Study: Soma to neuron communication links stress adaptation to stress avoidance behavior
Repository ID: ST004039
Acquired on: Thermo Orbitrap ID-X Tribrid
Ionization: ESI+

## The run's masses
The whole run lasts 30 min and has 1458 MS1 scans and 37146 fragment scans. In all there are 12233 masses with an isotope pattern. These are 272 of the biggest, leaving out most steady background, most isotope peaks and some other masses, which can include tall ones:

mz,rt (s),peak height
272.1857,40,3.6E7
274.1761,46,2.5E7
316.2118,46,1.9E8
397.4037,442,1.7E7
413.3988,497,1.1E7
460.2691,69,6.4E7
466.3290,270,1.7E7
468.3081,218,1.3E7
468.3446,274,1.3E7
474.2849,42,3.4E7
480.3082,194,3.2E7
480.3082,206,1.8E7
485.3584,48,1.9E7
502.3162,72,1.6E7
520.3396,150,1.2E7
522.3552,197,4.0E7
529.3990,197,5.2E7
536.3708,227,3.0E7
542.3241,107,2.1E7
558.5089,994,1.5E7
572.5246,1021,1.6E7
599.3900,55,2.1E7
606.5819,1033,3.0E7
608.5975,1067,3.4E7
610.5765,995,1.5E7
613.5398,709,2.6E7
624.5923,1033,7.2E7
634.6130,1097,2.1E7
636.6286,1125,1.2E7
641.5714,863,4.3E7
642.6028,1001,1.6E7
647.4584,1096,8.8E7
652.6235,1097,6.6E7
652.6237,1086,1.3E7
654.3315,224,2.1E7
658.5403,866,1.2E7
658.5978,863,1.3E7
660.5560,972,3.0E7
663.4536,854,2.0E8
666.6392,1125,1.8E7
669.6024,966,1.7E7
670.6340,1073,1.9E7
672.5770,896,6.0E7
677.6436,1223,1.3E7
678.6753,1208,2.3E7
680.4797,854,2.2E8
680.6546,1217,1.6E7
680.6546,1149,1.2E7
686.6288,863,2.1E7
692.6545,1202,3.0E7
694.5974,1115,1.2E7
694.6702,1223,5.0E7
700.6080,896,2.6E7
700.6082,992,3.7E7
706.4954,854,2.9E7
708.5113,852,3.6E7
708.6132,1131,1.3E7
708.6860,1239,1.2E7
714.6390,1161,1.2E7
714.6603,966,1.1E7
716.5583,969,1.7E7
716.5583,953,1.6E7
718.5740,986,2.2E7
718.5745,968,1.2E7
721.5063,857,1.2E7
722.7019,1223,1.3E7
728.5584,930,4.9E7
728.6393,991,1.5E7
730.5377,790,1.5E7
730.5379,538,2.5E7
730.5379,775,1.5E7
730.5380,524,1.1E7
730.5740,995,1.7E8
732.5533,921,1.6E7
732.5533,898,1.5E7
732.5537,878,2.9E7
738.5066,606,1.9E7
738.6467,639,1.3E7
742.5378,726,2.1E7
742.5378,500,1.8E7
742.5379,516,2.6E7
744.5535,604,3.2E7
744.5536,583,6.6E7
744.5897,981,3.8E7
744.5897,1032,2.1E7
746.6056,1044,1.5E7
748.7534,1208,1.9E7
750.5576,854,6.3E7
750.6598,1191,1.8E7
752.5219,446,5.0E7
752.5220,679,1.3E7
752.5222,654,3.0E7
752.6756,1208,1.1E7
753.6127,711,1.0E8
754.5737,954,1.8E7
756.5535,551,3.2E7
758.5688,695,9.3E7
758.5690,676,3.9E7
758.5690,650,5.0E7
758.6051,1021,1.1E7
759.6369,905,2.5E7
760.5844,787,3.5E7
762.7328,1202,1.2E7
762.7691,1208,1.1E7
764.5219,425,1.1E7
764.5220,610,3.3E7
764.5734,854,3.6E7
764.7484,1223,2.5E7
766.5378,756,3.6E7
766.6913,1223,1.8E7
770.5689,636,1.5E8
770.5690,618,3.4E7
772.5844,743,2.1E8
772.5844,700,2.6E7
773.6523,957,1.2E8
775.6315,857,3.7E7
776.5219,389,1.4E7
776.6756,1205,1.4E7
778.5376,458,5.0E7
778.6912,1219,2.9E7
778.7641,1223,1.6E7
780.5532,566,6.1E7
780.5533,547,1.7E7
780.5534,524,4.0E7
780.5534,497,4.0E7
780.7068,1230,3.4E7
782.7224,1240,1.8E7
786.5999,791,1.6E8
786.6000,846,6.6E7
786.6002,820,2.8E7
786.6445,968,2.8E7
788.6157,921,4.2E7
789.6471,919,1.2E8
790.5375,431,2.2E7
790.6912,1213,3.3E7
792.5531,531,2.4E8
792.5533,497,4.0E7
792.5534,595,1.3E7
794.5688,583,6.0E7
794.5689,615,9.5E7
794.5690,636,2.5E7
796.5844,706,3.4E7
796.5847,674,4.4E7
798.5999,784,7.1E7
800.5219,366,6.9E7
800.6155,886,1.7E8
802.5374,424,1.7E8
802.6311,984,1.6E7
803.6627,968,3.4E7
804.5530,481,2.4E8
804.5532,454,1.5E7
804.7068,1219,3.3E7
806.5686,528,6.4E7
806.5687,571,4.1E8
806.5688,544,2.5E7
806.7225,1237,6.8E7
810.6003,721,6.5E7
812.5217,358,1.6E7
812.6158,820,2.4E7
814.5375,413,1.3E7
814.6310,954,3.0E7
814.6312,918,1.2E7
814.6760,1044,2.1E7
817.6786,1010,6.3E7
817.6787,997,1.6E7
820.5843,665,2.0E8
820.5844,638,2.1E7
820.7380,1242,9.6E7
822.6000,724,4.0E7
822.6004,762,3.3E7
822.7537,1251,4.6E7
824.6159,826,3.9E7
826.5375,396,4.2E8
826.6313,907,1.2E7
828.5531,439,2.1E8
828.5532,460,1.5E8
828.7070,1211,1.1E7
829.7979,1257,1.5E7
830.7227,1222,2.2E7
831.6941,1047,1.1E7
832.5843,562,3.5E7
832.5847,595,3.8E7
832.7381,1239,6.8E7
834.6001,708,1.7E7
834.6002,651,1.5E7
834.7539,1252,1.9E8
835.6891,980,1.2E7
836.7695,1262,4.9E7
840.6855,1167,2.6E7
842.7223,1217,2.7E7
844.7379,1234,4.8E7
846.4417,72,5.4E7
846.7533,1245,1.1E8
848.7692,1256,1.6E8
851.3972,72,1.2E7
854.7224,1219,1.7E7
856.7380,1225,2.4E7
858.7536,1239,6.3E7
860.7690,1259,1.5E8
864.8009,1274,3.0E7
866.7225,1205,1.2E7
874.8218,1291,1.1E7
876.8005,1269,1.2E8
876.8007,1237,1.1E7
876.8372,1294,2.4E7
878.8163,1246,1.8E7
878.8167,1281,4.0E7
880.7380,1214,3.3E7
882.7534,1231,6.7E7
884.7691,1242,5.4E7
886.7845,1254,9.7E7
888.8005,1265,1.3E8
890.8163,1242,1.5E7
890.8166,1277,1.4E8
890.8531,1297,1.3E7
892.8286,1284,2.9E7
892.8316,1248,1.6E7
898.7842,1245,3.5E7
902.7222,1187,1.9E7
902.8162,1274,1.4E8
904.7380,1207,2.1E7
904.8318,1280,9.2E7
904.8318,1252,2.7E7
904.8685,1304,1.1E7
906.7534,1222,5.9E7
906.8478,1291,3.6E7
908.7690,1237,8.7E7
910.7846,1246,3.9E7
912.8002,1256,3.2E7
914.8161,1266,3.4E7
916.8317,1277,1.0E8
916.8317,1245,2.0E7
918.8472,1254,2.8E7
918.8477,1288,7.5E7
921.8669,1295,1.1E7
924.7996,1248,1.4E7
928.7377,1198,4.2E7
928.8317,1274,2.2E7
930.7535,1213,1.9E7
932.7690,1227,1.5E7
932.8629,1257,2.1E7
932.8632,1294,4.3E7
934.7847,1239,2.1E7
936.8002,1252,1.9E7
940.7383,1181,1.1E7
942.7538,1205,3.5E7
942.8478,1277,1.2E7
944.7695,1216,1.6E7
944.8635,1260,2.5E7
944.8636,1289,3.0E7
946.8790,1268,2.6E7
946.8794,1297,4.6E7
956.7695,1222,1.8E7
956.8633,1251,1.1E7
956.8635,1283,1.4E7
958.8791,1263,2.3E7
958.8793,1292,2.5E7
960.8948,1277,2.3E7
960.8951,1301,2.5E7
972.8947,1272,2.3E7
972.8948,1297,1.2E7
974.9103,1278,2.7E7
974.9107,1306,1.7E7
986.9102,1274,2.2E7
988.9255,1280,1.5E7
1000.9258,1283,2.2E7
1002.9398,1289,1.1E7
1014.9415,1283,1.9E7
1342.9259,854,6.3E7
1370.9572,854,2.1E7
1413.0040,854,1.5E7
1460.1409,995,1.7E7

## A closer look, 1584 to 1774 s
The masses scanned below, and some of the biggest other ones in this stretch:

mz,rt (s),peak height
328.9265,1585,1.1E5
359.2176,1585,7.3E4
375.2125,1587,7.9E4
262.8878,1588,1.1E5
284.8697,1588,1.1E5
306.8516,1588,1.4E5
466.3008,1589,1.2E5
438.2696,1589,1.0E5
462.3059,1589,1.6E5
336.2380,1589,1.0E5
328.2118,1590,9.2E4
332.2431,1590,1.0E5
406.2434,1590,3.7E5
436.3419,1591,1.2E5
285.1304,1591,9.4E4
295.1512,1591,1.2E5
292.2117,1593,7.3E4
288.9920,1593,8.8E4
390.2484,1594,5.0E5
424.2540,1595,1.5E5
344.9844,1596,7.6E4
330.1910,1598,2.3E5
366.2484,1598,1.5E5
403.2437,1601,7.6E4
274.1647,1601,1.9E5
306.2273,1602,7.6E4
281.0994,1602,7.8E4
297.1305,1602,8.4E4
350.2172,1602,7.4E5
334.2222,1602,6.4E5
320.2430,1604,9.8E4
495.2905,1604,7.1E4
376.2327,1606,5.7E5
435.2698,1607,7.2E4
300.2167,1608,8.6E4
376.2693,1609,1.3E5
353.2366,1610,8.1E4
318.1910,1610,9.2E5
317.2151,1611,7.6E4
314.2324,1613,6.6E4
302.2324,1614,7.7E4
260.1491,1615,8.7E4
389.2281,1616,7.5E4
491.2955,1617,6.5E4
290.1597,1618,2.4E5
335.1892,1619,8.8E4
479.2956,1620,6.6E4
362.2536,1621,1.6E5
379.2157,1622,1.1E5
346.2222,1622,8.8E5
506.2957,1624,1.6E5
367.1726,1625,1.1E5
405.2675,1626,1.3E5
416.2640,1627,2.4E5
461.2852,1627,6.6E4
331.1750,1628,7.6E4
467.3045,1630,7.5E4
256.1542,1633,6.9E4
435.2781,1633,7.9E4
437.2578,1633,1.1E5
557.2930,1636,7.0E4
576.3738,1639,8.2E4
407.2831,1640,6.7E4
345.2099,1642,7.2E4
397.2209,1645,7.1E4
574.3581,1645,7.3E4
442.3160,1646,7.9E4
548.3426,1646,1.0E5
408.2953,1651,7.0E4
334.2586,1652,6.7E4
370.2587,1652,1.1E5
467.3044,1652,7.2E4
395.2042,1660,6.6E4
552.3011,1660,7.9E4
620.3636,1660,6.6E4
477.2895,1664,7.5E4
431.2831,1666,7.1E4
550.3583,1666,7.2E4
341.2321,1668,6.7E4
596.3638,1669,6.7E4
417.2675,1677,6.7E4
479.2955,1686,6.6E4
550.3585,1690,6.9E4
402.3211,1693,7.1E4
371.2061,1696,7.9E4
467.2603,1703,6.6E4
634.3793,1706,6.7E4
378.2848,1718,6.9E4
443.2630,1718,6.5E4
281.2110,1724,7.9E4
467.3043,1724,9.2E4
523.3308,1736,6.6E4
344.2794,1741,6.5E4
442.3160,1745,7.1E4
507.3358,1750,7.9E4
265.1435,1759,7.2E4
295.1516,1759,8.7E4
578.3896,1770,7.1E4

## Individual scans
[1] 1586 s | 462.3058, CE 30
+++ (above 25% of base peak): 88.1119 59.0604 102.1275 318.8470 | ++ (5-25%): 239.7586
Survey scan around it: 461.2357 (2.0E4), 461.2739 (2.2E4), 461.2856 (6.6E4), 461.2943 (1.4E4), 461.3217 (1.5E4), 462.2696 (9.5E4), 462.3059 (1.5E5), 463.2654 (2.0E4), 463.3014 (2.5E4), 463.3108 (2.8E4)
Low-mass fragments fit 102.1275 C6H16N+, 88.1119 C5H14N+, 59.0604 C2H7N2+.

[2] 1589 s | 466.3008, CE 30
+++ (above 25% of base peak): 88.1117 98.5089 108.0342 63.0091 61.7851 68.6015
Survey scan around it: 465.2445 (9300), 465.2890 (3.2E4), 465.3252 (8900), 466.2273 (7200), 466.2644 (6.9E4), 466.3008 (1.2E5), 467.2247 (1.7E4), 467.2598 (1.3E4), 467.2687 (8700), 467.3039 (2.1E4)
Best ion formula, uncertain: C22H44NO9+. This ion alone may not settle the call. Some main peaks are unassigned, so the spectrum may be mixed.

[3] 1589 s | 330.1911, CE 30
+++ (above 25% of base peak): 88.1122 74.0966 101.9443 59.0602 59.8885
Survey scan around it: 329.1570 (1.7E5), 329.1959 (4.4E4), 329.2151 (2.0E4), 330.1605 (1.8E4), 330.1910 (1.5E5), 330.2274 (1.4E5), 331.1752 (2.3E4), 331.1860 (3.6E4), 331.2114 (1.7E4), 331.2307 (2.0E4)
Ion formula C16H28NO6+; adduct and structure open. This scan alone may not settle the call. Some main peaks are unassigned, so the spectrum may be mixed. The spectrum may be mixed.

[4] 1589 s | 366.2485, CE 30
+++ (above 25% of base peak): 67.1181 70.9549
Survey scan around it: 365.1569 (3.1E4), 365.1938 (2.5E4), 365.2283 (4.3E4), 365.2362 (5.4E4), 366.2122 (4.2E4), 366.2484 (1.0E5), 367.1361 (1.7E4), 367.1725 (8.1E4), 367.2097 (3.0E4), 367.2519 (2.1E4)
Best ion formula, uncertain: C17H36NO7+. This ion alone may not settle the call. Some main peaks are unassigned, so the spectrum may be mixed.

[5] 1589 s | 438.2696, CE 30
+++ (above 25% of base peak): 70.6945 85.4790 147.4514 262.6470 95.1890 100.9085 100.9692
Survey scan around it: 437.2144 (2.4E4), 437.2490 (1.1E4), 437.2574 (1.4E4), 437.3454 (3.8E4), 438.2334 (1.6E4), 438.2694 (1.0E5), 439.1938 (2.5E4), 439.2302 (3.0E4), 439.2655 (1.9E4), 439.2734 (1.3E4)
Best ion formula, uncertain: C20H40NO9+. This ion alone may not settle the call. Some main peaks are unassigned, so the spectrum may be mixed.

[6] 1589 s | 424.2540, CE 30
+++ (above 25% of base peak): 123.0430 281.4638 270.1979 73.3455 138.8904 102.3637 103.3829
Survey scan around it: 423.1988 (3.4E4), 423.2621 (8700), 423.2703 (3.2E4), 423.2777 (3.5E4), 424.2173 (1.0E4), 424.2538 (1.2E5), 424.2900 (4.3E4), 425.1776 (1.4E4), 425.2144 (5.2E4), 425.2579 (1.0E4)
Best ion formula, uncertain: C19H38NO9+. This ion alone may not settle the call. Some main peaks are unassigned, so the spectrum may be mixed.

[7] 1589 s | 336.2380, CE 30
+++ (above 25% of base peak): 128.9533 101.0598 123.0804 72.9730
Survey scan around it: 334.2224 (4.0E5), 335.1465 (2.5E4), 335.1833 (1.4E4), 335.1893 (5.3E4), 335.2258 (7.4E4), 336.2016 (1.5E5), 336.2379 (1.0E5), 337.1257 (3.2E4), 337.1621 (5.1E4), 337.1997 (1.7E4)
Best ion formula, uncertain: C16H34NO6+. This scan alone may not settle the call. Some main peaks are unassigned, so the spectrum may be mixed. The spectrum may be mixed.

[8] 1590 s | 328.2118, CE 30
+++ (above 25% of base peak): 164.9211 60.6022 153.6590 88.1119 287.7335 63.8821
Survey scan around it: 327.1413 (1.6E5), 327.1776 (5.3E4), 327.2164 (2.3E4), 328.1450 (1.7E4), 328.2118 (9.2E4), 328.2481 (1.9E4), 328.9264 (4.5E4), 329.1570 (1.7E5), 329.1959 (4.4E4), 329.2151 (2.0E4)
Best ion formula, uncertain: C17H30NO5+. This scan alone may not settle the call. Some main peaks are unassigned, so the spectrum may be mixed. The spectrum may be mixed.

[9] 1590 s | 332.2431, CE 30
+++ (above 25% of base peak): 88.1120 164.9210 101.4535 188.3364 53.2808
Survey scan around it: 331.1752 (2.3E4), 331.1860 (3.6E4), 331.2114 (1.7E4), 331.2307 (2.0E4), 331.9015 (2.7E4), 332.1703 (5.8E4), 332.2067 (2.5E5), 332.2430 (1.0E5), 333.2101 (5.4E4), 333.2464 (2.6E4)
Best ion formula, uncertain: C17H34NO5+. This scan alone may not settle the call. Some main peaks are unassigned, so the spectrum may be mixed. The spectrum may be mixed.

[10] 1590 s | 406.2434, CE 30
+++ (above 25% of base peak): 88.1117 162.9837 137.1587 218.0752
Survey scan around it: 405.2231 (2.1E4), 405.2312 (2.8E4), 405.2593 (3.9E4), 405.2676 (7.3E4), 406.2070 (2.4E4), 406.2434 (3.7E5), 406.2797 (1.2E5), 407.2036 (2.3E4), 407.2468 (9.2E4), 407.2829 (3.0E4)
Best ion formula, uncertain: C19H36NO8+. This scan alone may not settle the call. Some main peaks are unassigned, so the spectrum may be mixed.

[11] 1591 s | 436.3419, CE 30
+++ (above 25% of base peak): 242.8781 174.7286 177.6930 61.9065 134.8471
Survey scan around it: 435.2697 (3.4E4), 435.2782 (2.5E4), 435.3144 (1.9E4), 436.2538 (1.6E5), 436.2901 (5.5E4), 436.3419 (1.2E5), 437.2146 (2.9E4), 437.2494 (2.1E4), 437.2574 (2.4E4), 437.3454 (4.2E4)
Best ion formula, uncertain: C26H46NO4+. This scan alone may not settle the call. Some main peaks are unassigned, so the spectrum may be mixed. The spectrum may be mixed.

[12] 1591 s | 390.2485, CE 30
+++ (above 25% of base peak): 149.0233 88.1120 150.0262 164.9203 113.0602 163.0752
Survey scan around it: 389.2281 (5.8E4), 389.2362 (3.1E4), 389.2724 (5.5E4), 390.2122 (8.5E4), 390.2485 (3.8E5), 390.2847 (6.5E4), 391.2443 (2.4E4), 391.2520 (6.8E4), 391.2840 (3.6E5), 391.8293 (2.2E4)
Best ion formula, uncertain: C19H36NO7+. This scan alone may not settle the call. (p = 0.77).
Annotated peaks: 88.1120 C5H14N+; 113.0602 C6H9O2+; 149.0233 C8H5O3+; 163.0752 C10H11O2+

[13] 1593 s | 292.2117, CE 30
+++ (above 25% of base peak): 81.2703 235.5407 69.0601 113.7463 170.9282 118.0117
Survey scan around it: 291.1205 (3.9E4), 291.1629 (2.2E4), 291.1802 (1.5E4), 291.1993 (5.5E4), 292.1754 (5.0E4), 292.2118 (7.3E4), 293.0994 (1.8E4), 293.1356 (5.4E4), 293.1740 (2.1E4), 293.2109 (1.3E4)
Best ion formula, uncertain: C14H30NO5+. This ion alone may not settle the call. Some main peaks are unassigned, so the spectrum may be mixed. The spectrum may be mixed.

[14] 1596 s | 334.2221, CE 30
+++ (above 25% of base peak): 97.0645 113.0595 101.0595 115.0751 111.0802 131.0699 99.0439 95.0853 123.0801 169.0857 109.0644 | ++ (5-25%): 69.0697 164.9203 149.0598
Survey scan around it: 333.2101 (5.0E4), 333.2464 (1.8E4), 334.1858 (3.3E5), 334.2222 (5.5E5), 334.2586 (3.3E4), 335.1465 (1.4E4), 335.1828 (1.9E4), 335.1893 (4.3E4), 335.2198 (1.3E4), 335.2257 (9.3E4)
Ion formula C16H32NO6+; adduct and structure open. (p = 0.97).
Annotated peaks: 69.0697 C5H9+; 95.0853 C7H11+; 97.0645 C6H9O+; 99.0439 C5H7O2+; 101.0595 C5H9O2+; 109.0644 C7H9O+; 111.0802 C7H11O+; 113.0595 C6H9O2+; 115.0751 C6H11O2+; 123.0801 C8H11O+; 131.0699 C6H11O3+; 149.0598 C9H9O2+; 169.0857 C9H13O3+

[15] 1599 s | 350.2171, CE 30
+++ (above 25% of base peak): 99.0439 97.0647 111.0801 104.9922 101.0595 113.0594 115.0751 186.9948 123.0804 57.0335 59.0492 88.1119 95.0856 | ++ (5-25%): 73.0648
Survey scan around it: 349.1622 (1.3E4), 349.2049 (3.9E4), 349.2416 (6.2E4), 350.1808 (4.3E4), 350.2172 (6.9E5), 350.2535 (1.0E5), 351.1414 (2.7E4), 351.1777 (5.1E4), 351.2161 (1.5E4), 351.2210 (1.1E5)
Ion formula C16H32NO7+; adduct and structure open. (p = 1.00).
Annotated peaks: 57.0335 C3H5O+; 59.0492 C3H7O+; 73.0648 C4H9O+; 95.0856 C7H11+; 97.0647 C6H9O+; 99.0439 C5H7O2+; 101.0595 C5H9O2+; 111.0801 C7H11O+; 113.0594 C6H9O2+; 115.0751 C6H11O2+; 123.0804 C8H11O+

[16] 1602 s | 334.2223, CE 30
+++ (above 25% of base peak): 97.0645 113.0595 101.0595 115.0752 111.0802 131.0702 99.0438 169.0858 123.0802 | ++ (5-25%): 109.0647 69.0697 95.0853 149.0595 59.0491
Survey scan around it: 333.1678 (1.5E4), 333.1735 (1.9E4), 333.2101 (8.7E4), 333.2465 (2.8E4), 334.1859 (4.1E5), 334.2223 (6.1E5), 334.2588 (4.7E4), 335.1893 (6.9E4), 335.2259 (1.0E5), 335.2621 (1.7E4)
Ion formula C16H32NO6+; adduct and structure open. (p = 0.97).
Annotated peaks: 59.0491 C3H7O+; 69.0697 C5H9+; 95.0853 C7H11+; 97.0645 C6H9O+; 99.0438 C5H7O2+; 101.0595 C5H9O2+; 109.0647 C7H9O+; 111.0802 C7H11O+; 113.0595 C6H9O2+; 115.0752 C6H11O2+; 123.0802 C8H11O+; 131.0702 C6H11O3+; 149.0595 C9H9O2+; 169.0858 C9H13O3+

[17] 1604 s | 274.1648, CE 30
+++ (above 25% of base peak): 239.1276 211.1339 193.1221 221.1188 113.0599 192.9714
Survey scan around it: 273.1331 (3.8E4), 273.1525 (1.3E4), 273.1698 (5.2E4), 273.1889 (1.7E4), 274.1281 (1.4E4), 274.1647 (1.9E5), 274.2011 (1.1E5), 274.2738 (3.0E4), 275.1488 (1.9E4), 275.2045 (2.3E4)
Likely formula C13H20O5 ([M+NH4]+, ion C13H24NO5+). (p = 0.98).
Annotated peaks: 113.0599 C6H9O2+; 193.1221 C12H17O2+; 239.1276 C13H19O4+ loss of H2O + NH3

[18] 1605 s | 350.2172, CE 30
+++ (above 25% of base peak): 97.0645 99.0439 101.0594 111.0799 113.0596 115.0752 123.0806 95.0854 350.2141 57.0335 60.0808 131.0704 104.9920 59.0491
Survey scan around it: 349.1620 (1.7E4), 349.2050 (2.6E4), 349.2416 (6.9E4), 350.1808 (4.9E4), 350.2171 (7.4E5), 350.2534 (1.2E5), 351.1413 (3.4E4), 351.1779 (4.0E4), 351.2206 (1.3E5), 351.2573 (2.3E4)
Ion formula C16H32NO7+; adduct and structure open. (p = 1.00).
Annotated peaks: 57.0335 C3H5O+; 59.0491 C3H7O+; 95.0854 C7H11+; 97.0645 C6H9O+; 99.0439 C5H7O2+; 101.0594 C5H9O2+; 111.0799 C7H11O+; 113.0596 C6H9O2+; 115.0752 C6H11O2+; 123.0806 C8H11O+; 131.0704 C6H11O3+; 350.2141 C16H32NO7+ precursor

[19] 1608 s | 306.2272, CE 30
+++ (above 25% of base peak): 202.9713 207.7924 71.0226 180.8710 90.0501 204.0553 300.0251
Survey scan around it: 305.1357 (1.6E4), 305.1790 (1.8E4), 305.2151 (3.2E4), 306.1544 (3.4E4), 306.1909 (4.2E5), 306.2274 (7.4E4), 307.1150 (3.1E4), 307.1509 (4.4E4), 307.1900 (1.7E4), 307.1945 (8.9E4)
Best ion formula, uncertain: C15H32NO5+. This ion alone may not settle the call. Some main peaks are unassigned, so the spectrum may be mixed. The spectrum may be mixed.

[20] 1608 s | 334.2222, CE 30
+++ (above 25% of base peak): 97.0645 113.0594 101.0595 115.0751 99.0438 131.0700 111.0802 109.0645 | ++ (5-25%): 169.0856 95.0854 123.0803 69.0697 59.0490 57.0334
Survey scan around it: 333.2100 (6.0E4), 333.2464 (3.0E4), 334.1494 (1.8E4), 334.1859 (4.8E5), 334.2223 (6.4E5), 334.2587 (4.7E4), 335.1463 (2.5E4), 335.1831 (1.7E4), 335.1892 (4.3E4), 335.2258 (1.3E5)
Ion formula C16H32NO6+; adduct and structure open. (p = 0.97).
Annotated peaks: 57.0334 C3H5O+; 59.0490 C3H7O+; 69.0697 C5H9+; 95.0854 C7H11+; 97.0645 C6H9O+; 99.0438 C5H7O2+; 101.0595 C5H9O2+; 109.0645 C7H9O+; 111.0802 C7H11O+; 113.0594 C6H9O2+; 115.0751 C6H11O2+; 123.0803 C8H11O+; 131.0700 C6H11O3+; 169.0856 C9H13O3+

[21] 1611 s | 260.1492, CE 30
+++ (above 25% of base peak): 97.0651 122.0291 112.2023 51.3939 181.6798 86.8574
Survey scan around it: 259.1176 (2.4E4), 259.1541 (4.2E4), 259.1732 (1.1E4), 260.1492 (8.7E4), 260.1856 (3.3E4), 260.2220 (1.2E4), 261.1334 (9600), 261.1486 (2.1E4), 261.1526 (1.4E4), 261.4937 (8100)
Best ion formula, uncertain: C12H22NO5+. May be an in-source fragment. Some main peaks are unassigned, so the spectrum may be mixed.

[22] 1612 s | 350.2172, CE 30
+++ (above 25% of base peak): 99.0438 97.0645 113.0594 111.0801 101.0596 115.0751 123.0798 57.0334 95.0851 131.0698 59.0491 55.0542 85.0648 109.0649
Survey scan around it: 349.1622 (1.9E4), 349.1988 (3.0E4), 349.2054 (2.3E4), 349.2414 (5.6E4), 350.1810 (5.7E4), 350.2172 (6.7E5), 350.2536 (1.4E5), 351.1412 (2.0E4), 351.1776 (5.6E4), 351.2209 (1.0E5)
Ion formula C16H32NO7+; adduct and structure open. (p = 0.97).
Annotated peaks: 55.0542 C4H7+; 57.0334 C3H5O+; 59.0491 C3H7O+; 85.0648 C5H9O+; 95.0851 C7H11+; 97.0645 C6H9O+; 99.0438 C5H7O2+; 101.0596 C5H9O2+; 109.0649 C7H9O+; 111.0801 C7H11O+; 113.0594 C6H9O2+; 115.0751 C6H11O2+; 123.0798 C8H11O+; 131.0698 C6H11O3+

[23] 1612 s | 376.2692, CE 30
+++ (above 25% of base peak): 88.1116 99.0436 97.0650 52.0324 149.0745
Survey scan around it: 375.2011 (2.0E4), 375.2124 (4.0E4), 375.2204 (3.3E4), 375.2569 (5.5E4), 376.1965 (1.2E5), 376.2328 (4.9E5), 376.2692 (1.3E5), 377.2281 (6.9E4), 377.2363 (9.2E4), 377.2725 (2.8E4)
Ion formula C19H38NO6+; adduct and structure open. (p = 0.93).
Annotated peaks: 88.1116 C5H14N+; 97.0650 C6H9O+; 99.0436 C5H7O2+

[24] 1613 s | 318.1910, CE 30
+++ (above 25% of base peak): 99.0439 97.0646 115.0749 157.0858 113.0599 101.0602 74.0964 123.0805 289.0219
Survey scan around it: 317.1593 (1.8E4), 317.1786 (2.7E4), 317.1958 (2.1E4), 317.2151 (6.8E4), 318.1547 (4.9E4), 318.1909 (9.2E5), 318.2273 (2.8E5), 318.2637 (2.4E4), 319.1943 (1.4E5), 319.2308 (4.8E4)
Ion formula C15H28NO6+; adduct and structure open. (p = 0.99).
Annotated peaks: 97.0646 C6H9O+; 99.0439 C5H7O2+; 101.0602 C5H9O2+; 113.0599 C6H9O2+; 115.0749 C6H11O2+; 123.0805 C8H11O+; 157.0858 C8H13O3+

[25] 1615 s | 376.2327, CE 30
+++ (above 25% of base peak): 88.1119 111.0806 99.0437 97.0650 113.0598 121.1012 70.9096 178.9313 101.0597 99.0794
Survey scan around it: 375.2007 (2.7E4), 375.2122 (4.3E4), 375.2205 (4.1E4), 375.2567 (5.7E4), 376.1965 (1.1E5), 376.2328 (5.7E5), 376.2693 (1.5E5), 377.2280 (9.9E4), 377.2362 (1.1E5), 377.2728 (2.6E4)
Best ion formula, uncertain: C18H34NO7+. (p = 0.65).
Annotated peaks: 88.1119 C5H14N+; 97.0650 C6H9O+; 99.0437 C5H7O2+; 99.0794 C6H11O+; 101.0597 C5H9O2+; 111.0806 C7H11O+; 113.0598 C6H9O2+; 121.1012 C9H13+

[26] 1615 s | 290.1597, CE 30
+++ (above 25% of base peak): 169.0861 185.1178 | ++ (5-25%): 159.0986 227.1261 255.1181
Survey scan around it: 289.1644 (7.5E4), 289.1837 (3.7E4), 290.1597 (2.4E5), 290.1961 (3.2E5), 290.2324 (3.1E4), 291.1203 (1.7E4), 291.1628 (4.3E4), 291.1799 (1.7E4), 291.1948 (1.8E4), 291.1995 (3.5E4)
Ion formula C13H24NO6+; adduct and structure open. (p = 0.91).
Annotated peaks: 169.0861 C9H13O3+; 185.1178 C10H17O3+

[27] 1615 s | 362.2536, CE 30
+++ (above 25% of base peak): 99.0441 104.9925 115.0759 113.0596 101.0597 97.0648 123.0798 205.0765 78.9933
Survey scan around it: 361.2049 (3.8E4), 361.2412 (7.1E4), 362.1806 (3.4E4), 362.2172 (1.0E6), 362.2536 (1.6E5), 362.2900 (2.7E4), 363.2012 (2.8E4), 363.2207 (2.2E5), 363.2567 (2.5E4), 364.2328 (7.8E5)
Ion formula C18H36NO6+; adduct and structure open. (p = 0.92).
Annotated peaks: 97.0648 C6H9O+; 99.0441 C5H7O2+; 101.0597 C5H9O2+; 113.0596 C6H9O2+; 115.0759 C6H11O2+; 123.0798 C8H11O+

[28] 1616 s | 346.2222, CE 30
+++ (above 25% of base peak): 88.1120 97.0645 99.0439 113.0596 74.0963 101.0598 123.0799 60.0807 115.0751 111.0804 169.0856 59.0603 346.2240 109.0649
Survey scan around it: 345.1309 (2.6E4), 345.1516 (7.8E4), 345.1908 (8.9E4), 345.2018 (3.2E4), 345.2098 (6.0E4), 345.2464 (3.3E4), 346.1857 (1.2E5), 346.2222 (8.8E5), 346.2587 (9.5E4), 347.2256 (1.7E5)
Best ion formula, uncertain: C17H32NO6+. This ion alone may not settle the call. (p = 0.84).
Annotated peaks: 60.0807 C3H10N+; 74.0963 C4H12N+; 88.1120 C5H14N+; 97.0645 C6H9O+; 99.0439 C5H7O2+; 101.0598 C5H9O2+; 109.0649 C7H9O+; 111.0804 C7H11O+; 113.0596 C6H9O2+; 115.0751 C6H11O2+; 123.0799 C8H11O+; 169.0856 C9H13O3+; 346.2240 C17H32NO6+ precursor

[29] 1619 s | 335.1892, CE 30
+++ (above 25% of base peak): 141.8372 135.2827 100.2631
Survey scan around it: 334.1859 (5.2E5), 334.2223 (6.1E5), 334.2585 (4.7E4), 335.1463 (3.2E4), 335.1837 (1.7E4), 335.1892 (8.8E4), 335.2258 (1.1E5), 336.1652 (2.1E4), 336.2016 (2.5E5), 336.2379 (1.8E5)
Ion formula C15H28NO7+; adduct and structure open. What was isolated is the M+1 isotope of that ion. The spectrum may be mixed.

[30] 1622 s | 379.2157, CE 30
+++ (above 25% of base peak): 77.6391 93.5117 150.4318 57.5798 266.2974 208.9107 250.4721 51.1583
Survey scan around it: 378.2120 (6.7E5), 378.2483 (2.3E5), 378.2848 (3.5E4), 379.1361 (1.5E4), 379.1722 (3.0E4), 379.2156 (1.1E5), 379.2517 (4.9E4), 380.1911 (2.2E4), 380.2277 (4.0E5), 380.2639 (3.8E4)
Ion formula C17H32NO8+; adduct and structure open. What was isolated is the M+1 isotope of that ion. The spectrum may be mixed.

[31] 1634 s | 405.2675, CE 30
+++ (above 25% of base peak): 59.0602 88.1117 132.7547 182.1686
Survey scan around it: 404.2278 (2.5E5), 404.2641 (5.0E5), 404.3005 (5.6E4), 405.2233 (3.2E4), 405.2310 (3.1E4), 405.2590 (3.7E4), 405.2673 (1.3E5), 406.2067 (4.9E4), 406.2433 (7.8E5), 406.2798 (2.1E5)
Best ion formula, uncertain: C20H38NO7+. What was isolated is the M+1 isotope of that ion. The spectrum may be mixed.

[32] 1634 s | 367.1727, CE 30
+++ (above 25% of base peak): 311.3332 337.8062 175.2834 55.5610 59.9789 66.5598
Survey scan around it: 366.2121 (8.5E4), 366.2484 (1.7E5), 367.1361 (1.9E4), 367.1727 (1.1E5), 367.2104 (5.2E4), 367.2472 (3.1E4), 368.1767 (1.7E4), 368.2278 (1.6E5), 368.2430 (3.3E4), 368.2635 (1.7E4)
Ion formula C17H28NaO7+; adduct and structure open. This ion alone may not settle the call. Some main peaks are unassigned, so the spectrum may be mixed.

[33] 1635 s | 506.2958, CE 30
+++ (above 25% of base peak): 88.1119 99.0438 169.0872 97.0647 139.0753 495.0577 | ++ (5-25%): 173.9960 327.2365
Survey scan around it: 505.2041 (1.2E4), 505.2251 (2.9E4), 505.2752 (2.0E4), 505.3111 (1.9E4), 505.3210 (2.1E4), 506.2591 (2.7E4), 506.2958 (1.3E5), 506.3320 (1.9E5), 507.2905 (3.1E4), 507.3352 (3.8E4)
Low-mass fragments fit 139.0753 C8H11O2+, 99.0438 C5H7O2+, 97.0647 C6H9O+, 88.1119 C5H14N+. The spectrum may be mixed.

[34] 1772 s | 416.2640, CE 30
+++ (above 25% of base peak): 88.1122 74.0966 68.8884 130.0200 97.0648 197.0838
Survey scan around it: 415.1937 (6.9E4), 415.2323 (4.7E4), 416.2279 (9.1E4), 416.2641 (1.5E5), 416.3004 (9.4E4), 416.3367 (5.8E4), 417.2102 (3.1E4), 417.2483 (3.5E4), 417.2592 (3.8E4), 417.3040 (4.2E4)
Best ion formula, uncertain: C21H38NO7+. This ion alone may not settle the call. (p = 0.70) The spectrum may be mixed.
Annotated peaks: 74.0966 C4H12N+; 88.1122 C5H14N+; 97.0648 C6H9O+; 197.0838 C13H11NO+•

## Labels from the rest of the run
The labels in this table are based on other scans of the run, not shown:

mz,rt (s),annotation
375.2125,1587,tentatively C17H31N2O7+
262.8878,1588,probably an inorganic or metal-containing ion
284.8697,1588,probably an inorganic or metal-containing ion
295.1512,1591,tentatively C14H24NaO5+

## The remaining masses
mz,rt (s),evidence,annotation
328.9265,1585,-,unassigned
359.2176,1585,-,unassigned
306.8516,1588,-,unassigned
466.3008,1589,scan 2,tentatively C22H44NO9+ (the spectrum may be mixed)
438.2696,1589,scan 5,tentatively C20H40NO9+ (the spectrum may be mixed)
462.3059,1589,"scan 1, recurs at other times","unassigned (perhaps background, or a peak's tail)"
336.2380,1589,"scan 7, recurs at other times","tentatively C16H34NO6+ (the spectrum may be mixed) (perhaps background, or a peak's tail)"
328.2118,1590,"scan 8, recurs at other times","tentatively C17H30NO5+ (the spectrum may be mixed) (perhaps background, or a peak's tail)"
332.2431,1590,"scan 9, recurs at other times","tentatively C17H34NO5+ (the spectrum may be mixed) (perhaps background, or a peak's tail)"
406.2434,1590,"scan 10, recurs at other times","tentatively C19H36NO8+ (the spectrum may be mixed) (perhaps background, or a peak's tail)"
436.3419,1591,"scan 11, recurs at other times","tentatively C26H46NO4+ (the spectrum may be mixed) (perhaps background, or a peak's tail)"
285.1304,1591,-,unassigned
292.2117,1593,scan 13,tentatively C14H30NO5+ (the spectrum may be mixed)
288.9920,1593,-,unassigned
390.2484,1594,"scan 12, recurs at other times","tentatively C19H36NO7+ (perhaps background, or a peak's tail)"
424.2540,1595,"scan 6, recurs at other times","tentatively C19H38NO9+ (the spectrum may be mixed) (perhaps background, or a peak's tail)"
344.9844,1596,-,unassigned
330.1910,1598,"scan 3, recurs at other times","probably C16H28NO6+ (the spectrum may be mixed) (perhaps background, or a peak's tail)"
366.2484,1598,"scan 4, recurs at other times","tentatively C17H36NO7+ (the spectrum may be mixed) (perhaps background, or a peak's tail)"
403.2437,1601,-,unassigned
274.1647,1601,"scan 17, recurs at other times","probably C13H20O5 [M+NH4]+ (perhaps background, or a peak's tail)"
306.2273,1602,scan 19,tentatively C15H32NO5+ (the spectrum may be mixed)
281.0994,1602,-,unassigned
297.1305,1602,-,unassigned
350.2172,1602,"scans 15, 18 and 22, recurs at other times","C16H32NO7+ (perhaps background, or a peak's tail)"
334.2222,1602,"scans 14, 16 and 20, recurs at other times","C16H32NO6+ (perhaps background, or a peak's tail)"
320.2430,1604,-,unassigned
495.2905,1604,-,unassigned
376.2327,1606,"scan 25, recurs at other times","tentatively C18H34NO7+ (perhaps background, or a peak's tail)"
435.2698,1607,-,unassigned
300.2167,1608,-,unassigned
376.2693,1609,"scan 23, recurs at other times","C19H38NO6+ (perhaps background, or a peak's tail)"
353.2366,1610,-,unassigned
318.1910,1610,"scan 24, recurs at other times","C15H28NO6+ (perhaps background, or a peak's tail)"
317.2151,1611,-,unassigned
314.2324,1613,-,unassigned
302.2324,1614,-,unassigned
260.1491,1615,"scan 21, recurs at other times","tentatively C12H22NO5+ (the spectrum may be mixed) (perhaps background, or a peak's tail)"
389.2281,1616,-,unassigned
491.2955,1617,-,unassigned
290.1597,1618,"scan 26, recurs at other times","C13H24NO6+ (perhaps background, or a peak's tail)"
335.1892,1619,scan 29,perhaps an isotope peak of C15H28NO7+
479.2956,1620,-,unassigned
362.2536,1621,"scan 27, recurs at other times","C18H36NO6+ (perhaps background, or a peak's tail)"
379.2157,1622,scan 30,perhaps an isotope peak of C17H32NO8+
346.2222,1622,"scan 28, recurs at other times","tentatively C17H32NO6+ (perhaps background, or a peak's tail)"
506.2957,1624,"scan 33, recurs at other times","unassigned (perhaps background, or a peak's tail)"
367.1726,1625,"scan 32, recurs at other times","probably C17H28NaO7+ (the spectrum may be mixed) (perhaps background, or a peak's tail)"
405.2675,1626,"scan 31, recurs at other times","perhaps an isotope peak of C20H38NO7+ (perhaps background, or a peak's tail)"
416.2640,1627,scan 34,tentatively C21H38NO7+ (the spectrum may be mixed)
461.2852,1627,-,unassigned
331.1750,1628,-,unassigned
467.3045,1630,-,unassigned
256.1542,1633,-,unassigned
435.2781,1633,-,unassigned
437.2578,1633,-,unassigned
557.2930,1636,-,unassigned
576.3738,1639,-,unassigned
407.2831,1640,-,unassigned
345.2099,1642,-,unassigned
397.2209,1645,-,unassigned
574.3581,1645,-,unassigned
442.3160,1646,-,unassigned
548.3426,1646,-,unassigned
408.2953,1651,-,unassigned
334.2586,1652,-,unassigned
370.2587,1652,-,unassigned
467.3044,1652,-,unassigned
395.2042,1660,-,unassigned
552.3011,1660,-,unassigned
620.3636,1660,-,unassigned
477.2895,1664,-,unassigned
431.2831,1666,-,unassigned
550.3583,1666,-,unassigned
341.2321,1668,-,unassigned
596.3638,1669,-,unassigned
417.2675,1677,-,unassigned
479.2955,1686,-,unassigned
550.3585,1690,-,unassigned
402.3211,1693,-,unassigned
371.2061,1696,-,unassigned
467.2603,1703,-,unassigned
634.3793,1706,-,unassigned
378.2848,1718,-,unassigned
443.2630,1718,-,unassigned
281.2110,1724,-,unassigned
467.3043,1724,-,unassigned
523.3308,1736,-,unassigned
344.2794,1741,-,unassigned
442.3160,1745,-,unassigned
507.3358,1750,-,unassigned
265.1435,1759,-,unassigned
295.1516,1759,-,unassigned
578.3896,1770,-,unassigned